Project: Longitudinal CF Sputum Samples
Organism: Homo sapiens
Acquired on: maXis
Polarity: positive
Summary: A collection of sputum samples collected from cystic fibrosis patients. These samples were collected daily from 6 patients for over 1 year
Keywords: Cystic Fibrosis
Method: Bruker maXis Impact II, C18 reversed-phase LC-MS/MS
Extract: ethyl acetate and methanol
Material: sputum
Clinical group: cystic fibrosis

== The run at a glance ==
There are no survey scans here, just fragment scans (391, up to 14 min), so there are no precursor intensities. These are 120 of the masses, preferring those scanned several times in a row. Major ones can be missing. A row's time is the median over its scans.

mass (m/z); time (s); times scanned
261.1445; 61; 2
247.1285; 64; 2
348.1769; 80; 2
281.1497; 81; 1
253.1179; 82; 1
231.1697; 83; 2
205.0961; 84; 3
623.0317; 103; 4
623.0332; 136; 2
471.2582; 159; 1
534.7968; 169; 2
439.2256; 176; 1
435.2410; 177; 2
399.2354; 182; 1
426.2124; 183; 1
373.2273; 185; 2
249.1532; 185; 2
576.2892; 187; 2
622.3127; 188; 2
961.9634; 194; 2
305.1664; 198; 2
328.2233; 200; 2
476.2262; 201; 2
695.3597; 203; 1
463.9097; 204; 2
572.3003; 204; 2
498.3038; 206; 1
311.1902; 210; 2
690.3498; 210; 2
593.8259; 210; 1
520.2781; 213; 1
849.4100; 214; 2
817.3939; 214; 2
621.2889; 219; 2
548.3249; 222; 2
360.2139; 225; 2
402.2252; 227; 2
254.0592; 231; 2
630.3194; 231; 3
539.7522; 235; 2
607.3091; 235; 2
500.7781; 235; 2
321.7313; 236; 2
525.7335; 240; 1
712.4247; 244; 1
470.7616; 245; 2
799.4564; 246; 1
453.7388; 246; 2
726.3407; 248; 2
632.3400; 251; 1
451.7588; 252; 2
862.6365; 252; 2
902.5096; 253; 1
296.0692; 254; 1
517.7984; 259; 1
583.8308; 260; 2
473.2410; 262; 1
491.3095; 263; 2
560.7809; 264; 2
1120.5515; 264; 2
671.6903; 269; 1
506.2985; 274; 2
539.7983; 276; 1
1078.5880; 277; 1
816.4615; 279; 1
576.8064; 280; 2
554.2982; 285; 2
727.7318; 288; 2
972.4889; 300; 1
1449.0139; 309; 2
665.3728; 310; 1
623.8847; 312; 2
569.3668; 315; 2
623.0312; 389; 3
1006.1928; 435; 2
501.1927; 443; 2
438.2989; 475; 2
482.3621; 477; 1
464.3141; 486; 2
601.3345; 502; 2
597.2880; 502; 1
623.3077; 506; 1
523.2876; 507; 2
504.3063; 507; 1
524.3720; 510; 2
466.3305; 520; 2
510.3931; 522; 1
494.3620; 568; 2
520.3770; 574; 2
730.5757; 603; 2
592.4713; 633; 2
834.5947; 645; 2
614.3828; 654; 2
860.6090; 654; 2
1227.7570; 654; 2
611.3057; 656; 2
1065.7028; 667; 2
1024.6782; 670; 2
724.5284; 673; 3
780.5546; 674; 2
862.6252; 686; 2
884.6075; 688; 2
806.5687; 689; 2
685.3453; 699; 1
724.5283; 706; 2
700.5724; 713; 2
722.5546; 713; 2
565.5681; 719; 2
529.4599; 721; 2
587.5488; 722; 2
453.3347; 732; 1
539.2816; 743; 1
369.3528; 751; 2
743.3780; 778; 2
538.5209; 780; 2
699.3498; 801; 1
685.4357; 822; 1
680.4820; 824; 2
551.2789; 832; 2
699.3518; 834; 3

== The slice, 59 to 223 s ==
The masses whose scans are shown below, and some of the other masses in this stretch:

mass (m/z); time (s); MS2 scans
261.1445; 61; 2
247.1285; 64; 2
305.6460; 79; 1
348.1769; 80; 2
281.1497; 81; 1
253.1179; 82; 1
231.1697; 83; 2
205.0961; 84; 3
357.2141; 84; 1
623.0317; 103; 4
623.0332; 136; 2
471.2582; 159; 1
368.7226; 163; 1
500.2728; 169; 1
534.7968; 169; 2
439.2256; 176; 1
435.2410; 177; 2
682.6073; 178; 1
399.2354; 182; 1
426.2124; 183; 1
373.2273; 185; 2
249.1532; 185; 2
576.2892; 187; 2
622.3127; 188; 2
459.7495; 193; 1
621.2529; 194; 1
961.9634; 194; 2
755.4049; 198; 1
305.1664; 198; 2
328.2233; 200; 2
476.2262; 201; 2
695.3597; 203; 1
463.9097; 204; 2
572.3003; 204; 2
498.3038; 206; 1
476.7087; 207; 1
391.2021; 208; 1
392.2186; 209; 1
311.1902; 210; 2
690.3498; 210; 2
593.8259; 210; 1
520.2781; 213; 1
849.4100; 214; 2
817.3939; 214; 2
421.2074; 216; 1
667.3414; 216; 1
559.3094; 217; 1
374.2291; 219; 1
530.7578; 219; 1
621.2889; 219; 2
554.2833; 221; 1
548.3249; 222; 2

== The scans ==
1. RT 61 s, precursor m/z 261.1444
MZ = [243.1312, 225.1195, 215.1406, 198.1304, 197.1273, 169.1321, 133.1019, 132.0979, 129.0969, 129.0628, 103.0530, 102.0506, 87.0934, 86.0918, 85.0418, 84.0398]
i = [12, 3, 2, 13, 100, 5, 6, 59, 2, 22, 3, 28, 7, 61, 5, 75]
Ion formula C11H21N2O5+; adduct and structure open. A better scan would help confirm this.

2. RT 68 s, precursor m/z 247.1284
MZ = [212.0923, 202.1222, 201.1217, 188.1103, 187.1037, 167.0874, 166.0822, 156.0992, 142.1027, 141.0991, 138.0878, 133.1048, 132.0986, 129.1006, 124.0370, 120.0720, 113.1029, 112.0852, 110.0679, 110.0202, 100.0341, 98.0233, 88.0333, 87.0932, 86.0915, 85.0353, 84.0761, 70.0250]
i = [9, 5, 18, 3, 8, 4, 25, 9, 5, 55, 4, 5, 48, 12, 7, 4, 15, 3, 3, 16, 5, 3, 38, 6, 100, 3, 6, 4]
Ion formula C10H19N2O5+; adduct and structure open. A better scan would help confirm this.

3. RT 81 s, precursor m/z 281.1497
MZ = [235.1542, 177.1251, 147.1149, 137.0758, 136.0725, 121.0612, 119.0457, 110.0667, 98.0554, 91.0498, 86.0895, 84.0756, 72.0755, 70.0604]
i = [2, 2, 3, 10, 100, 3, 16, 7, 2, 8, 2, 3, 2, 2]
C14H21N2O4+; most likely C14H20N2O4 as [M+H]+. No structure assigned. A better scan would help confirm this.
Possible structures for C14H20N2O4 [M+H]+ (probability):
- Tyrosyl-Valine, CC(C)C(NC(=O)C(N)Cc1ccc(O)cc1)C(=O)O 28%
- none of these 72%
Fragment ions:
- 91.0498 C2H7N2O2+ loss of C12H14O2
- 119.0457 C3H7N2O3+ loss of C11H14O

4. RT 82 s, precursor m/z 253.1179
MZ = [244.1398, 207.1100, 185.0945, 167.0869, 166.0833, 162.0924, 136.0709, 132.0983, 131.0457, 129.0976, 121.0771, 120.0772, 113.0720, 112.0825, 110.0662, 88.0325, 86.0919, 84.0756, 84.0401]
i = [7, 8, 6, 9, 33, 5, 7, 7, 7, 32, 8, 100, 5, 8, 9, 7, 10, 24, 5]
[M+H]+ of C12H16N2O4; a weak lead is Ser-phe, NC(CO)C(=O)NC(Cc1ccccc1)C(=O)O or something close to it. Class: Carboxylic acids and derivatives.
Fragment ions:
- 131.0457 C4H7N2O3+ loss of C8H10O

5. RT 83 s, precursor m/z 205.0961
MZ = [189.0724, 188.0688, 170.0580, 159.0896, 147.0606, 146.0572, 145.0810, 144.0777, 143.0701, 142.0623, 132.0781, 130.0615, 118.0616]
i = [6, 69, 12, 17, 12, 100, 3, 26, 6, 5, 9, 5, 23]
Tentative composition C11H13N2O2+. A better scan would help confirm this. Some main peaks are unassigned, so the spectrum may be mixed.

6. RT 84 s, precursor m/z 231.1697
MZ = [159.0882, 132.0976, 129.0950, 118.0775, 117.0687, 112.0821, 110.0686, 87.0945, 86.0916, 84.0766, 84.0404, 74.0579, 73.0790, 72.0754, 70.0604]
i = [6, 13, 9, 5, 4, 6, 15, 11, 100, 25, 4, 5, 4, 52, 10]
C11H23N2O3+; most likely C11H22N2O3 as [M+H]+. No structure assigned. Some main peaks are unassigned, so the spectrum may be mixed.

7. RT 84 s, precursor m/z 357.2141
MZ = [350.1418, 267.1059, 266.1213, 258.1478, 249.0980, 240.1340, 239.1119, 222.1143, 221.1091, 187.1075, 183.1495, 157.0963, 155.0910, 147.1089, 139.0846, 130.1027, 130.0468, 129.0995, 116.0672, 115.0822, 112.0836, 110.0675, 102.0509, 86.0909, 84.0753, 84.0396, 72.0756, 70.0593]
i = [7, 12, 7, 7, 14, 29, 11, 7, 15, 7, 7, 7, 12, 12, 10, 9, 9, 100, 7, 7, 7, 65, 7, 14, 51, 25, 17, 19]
Tentative composition C16H29N4O5+. This spectrum alone may not be enough to confirm it.

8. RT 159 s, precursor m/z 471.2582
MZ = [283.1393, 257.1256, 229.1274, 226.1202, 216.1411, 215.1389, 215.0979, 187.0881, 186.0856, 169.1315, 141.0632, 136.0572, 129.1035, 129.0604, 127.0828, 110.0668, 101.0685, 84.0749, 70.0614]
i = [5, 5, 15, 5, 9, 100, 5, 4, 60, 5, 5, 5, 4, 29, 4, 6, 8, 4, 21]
C20H35N6O7+; most likely C20H34N6O7 as [M+H]+. No structure assigned. Class: Polypeptides.
Fragment ions:
- 215.0979 C4H15N4O6+
- 215.1389 C10H19N2O3+
- 283.1393 C12H19N4O4+ loss of C8H16N2O3

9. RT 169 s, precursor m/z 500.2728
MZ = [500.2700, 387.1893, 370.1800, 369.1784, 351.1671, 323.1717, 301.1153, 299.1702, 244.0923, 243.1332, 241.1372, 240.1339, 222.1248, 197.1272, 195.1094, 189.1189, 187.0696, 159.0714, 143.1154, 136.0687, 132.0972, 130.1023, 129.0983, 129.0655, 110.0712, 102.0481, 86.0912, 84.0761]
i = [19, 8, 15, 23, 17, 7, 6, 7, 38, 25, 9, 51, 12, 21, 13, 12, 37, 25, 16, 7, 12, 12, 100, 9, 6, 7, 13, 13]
Ion formula C22H38N5O8+; adduct and structure open. Class: Polypeptides. A better scan would help confirm this.
Fragment ions:
- 110.0712 C5H8N3+
- 129.0655 C5H9N2O2+
- 187.0696 C5H9N5O3+•
- 195.1094 C5H15N4O4+
- 240.1339 C11H18N3O3+
- 243.1332 C11H19N2O4+
- 244.0923 C9H14N3O5+
- 351.1671 C16H23N4O5+ loss of C6H15NO3
- 500.2700 C22H38N5O8+ precursor

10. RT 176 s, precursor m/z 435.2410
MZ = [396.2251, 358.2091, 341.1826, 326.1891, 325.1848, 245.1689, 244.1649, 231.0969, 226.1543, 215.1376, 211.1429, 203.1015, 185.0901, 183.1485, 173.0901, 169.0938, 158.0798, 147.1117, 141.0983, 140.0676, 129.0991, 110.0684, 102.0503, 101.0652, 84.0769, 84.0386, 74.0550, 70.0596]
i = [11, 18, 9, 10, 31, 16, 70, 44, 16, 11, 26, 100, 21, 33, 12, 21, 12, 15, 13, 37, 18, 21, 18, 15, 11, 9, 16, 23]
Probably not a sample metabolite as such: magnesium adduct ion, MgC15H38N3O8Na+.

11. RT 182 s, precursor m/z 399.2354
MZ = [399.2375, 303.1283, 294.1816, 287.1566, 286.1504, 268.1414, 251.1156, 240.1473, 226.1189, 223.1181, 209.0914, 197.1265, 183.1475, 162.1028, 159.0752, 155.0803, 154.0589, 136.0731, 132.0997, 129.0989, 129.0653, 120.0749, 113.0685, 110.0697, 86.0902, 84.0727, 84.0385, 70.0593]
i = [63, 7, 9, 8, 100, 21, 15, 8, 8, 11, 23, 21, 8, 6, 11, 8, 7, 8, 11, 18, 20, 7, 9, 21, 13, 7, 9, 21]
C17H31N6O5+; most likely C17H30N6O5 as [M+H]+. No structure assigned. A better scan would help confirm this.
Fragment ions:
- 129.0653 C5H9N2O2+
- 162.1028 C9H12N3+
- 197.1265 C8H15N5O+•
- 209.0914 C10H13N2O3+ loss of C7H18N4O2
- 223.1181 C10H15N4O2+ loss of C7H16N2O3
- 226.1189 C10H16N3O3+ loss of C7H15N3O2
- 286.1504 C11H20N5O4+ loss of C6H11NO
- 294.1816 C15H24N3O3+ loss of C2H7N3O2
- 399.2375 C17H31N6O5+ precursor

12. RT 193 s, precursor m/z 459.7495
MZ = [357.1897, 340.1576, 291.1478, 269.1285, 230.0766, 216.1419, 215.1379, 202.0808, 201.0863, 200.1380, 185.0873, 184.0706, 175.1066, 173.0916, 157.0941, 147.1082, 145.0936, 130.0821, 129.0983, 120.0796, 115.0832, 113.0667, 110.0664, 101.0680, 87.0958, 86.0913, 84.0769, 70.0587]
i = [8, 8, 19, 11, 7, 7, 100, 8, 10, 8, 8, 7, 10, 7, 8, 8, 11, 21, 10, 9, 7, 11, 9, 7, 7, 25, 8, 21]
Low-mass fragments fit 173.0916 C7H13N2O3+.

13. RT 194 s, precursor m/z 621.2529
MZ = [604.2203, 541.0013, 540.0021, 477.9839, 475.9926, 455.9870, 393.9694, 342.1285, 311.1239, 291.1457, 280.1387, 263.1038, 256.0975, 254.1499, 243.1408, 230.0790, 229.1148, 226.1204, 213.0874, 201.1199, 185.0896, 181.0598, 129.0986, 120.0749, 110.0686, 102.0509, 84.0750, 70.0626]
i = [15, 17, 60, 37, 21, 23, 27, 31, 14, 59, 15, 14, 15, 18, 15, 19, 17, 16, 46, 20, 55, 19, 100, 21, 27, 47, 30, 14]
Tentative composition C27H37N6O11+. A better scan would help confirm this.

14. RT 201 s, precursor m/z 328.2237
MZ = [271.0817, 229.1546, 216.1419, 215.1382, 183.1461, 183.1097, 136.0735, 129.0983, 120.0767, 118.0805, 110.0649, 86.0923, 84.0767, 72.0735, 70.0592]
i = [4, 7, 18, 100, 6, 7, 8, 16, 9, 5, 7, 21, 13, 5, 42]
[M+H]+ of C16H29N3O4; a weak lead is Ile-Pro-Val, CCC(C)C(N)C(=O)N1CCCC1C(=O)NC(C(=O)O)C(C)C or something close to it.

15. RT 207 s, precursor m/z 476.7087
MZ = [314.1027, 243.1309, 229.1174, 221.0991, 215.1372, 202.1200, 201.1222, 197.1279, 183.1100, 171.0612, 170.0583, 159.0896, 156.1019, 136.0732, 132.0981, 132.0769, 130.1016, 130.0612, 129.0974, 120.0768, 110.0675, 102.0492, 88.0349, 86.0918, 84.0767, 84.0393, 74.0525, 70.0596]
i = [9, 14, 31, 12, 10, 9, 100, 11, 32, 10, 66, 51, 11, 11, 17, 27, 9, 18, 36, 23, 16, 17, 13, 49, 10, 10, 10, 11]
Low-mass fragments fit 156.1019 C8H14NO2+.

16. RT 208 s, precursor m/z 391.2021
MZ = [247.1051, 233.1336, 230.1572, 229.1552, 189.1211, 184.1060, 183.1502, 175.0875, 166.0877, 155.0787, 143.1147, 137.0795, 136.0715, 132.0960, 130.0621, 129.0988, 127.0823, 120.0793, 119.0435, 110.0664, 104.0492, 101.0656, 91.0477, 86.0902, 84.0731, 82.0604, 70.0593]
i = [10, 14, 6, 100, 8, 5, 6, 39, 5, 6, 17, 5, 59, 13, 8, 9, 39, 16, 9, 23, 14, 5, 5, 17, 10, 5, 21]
C16H31N4O5S+; most likely C16H30N4O5S as [M+H]+. No structure assigned. A better scan would help confirm this.
Fragment ions:
- 104.0492 C7H6N+
- 136.0715 C3H10N3O3+
- 175.0875 C10H11N2O+
- 183.1502 C10H19N2O+
- 229.1552 C11H21N2O3+ loss of C5H10N2O2S

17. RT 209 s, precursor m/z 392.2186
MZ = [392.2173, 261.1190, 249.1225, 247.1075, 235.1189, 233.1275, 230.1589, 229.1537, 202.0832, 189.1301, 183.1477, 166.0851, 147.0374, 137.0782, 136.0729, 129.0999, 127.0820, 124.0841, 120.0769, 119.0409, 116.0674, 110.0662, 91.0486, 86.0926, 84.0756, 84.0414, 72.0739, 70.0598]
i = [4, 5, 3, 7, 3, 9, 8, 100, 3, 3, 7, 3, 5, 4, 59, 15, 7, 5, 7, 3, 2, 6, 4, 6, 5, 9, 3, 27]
[M+H]+ of C20H29N3O5; a weak lead is Tyr-Pro-Ile, CCC(C)C(NC(=O)C1CCCN1C(=O)C(N)Cc1ccc(O)cc1)C(=O)O or something close to it.
Possible structures for C20H29N3O5 [M+H]+ (probability):
- Tyr-Pro-Ile, CCC(C)C(NC(=O)C1CCCN1C(=O)C(N)Cc1ccc(O)cc1)C(=O)O 11%
- Tyr-Pro-Leu, CC(C)CC(NC(=O)C1CCCN1C(=O)C(N)Cc1ccc(O)cc1)C(=O)O 9%
- none of these 80%
Fragment ions:
- 120.0769 C3H10N3O2+
- 229.1537 C11H21N2O3+ loss of C9H9NO2
- 233.1275 C13H17N2O2+ loss of C7H13NO3
- 247.1075 C13H15N2O3+ loss of C7H15NO2
- 392.2173 C20H30N3O5+ precursor

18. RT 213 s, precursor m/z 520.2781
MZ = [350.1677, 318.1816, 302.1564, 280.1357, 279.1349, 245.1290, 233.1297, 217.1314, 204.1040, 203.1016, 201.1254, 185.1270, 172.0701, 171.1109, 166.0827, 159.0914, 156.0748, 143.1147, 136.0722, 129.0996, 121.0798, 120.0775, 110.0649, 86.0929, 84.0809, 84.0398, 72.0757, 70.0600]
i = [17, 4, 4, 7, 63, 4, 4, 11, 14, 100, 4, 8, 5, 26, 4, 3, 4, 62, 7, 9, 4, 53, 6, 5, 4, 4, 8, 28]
Tentative composition C25H38N5O7+.
Fragment ions:
- 120.0775 C3H10N3O2+
- 136.0722 C3H10N3O3+
- 166.0827 C4H12N3O4+
- 203.1016 C8H15N2O4+
- 279.1349 C14H19N2O4+
- 350.1677 C12H24N5O7+ loss of C13H14

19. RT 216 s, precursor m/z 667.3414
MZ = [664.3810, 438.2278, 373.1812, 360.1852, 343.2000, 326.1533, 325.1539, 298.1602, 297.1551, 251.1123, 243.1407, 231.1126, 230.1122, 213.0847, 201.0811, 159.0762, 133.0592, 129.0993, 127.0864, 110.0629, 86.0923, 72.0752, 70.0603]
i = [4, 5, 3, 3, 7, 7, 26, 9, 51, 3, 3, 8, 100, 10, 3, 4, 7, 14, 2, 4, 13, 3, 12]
Tentative composition C29H47N8O10+.
Fragment ions:
- 159.0762 C6H11N2O3+
- 325.1539 C19H21N2O3+
- 326.1533 C23H20NO+

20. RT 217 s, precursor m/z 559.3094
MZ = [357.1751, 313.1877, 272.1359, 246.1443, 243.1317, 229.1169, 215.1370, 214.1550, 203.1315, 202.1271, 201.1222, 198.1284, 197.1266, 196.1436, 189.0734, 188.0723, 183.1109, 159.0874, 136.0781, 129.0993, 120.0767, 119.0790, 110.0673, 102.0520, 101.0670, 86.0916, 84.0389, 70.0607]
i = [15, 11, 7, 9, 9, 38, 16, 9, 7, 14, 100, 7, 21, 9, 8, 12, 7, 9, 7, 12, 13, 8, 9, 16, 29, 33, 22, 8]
C24H43N6O9+; most likely C24H42N6O9 as [M+H]+. No structure assigned.
Fragment ions:
- 120.0767 C3H10N3O2+
- 159.0874 C5H11N4O2+
- 196.1436 C10H18N3O+
- 197.1266 C8H15N5O+•
- 201.1222 C9H17N2O3+
- 214.1550 C10H20N3O2+
- 246.1443 C10H20N3O4+
- 272.1359 C10H18N5O4+
- 313.1877 C14H25N4O4+
- 357.1751 C15H25N4O6+

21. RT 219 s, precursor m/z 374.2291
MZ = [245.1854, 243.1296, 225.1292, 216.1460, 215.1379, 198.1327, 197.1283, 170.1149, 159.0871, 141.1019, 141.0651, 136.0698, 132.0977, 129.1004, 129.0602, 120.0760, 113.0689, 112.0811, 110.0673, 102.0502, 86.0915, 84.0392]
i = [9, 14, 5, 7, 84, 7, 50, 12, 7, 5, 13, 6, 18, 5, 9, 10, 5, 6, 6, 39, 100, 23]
Ion formula C17H32N3O6+; adduct and structure open. A better scan would help confirm this. Some main peaks are unassigned, so the spectrum may be mixed.

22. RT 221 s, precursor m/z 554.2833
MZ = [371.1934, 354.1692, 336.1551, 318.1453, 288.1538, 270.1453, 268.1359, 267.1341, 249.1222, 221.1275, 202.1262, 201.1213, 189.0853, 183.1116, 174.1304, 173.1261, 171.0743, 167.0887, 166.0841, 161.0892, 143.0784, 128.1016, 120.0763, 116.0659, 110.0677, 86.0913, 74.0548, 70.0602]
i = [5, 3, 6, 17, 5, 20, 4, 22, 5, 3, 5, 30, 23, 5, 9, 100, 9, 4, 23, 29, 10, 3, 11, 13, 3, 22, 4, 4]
C25H40N5O9+; most likely C25H39N5O9 as [M+H]+. No structure assigned.
Possible structures for C25H39N5O9 [M+H]+ (probability):
- CC(C)CC(NC(=O)C(N)CO)C(=O)NC(CO)C(=O)NC(C(=O)NC(Cc1ccccc1)C(=O)O)C(C)O (in silico) 7%
- CCC(C)C(NC(=O)C(N)CO)C(=O)NC(CO)C(=O)NC(C(=O)NC(Cc1ccccc1)C(=O)O)C(C)O (in silico) 4%
- none of these 89%
Fragment ions:
- 120.0763 C3H10N3O2+
- 249.1222 C13H17N2O3+
- 267.1341 C13H19N2O4+
- 270.1453 C12H20N3O4+
- 288.1538 C12H22N3O5+
- 318.1453 C16H20N3O4+
- 336.1551 C16H22N3O5+
- 371.1934 C16H27N4O6+ loss of C9H13NO3

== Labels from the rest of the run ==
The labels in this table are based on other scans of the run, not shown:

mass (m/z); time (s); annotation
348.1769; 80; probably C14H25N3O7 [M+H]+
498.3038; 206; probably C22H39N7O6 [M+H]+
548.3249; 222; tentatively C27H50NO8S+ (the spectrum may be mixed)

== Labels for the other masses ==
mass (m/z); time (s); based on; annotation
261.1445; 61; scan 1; probably C11H21N2O5+
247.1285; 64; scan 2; probably C10H19N2O5+
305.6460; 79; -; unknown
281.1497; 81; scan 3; probably C14H20N2O4 [M+H]+
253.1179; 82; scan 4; tentatively Ser-phe or an isomer, C12H16N2O4 [M+H]+
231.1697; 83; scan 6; probably C11H22N2O3 [M+H]+ (the spectrum may be mixed)
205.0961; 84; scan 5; tentatively C11H13N2O2+ (the spectrum may be mixed)
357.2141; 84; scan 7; tentatively C16H29N4O5+
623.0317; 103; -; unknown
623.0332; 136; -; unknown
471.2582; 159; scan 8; probably C20H34N6O7 [M+H]+
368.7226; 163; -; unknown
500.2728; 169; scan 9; probably C22H38N5O8+
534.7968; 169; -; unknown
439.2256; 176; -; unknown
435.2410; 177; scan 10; probably a magnesium adduct ion
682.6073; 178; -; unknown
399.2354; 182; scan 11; probably C17H30N6O5 [M+H]+
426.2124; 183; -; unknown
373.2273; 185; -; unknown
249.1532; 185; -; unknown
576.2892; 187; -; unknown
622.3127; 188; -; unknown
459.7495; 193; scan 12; unknown
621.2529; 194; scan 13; tentatively C27H37N6O11+
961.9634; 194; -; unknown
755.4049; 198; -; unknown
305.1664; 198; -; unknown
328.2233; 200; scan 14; tentatively Ile-Pro-Val or an isomer, C16H29N3O4 [M+H]+
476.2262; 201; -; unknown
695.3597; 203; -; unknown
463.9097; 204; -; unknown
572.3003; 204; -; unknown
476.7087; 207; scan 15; unknown
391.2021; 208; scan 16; probably C16H30N4O5S [M+H]+
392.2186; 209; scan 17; tentatively Tyr-Pro-Ile or an isomer, C20H29N3O5 [M+H]+
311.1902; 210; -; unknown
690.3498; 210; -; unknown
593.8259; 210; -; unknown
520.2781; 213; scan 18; tentatively C25H38N5O7+
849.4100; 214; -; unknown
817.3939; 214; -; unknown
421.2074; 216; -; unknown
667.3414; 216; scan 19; tentatively C29H47N8O10+
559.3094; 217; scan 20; probably C24H42N6O9 [M+H]+
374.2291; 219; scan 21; probably C17H32N3O6+ (the spectrum may be mixed)
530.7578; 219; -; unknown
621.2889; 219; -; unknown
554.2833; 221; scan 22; probably C25H39N5O9 [M+H]+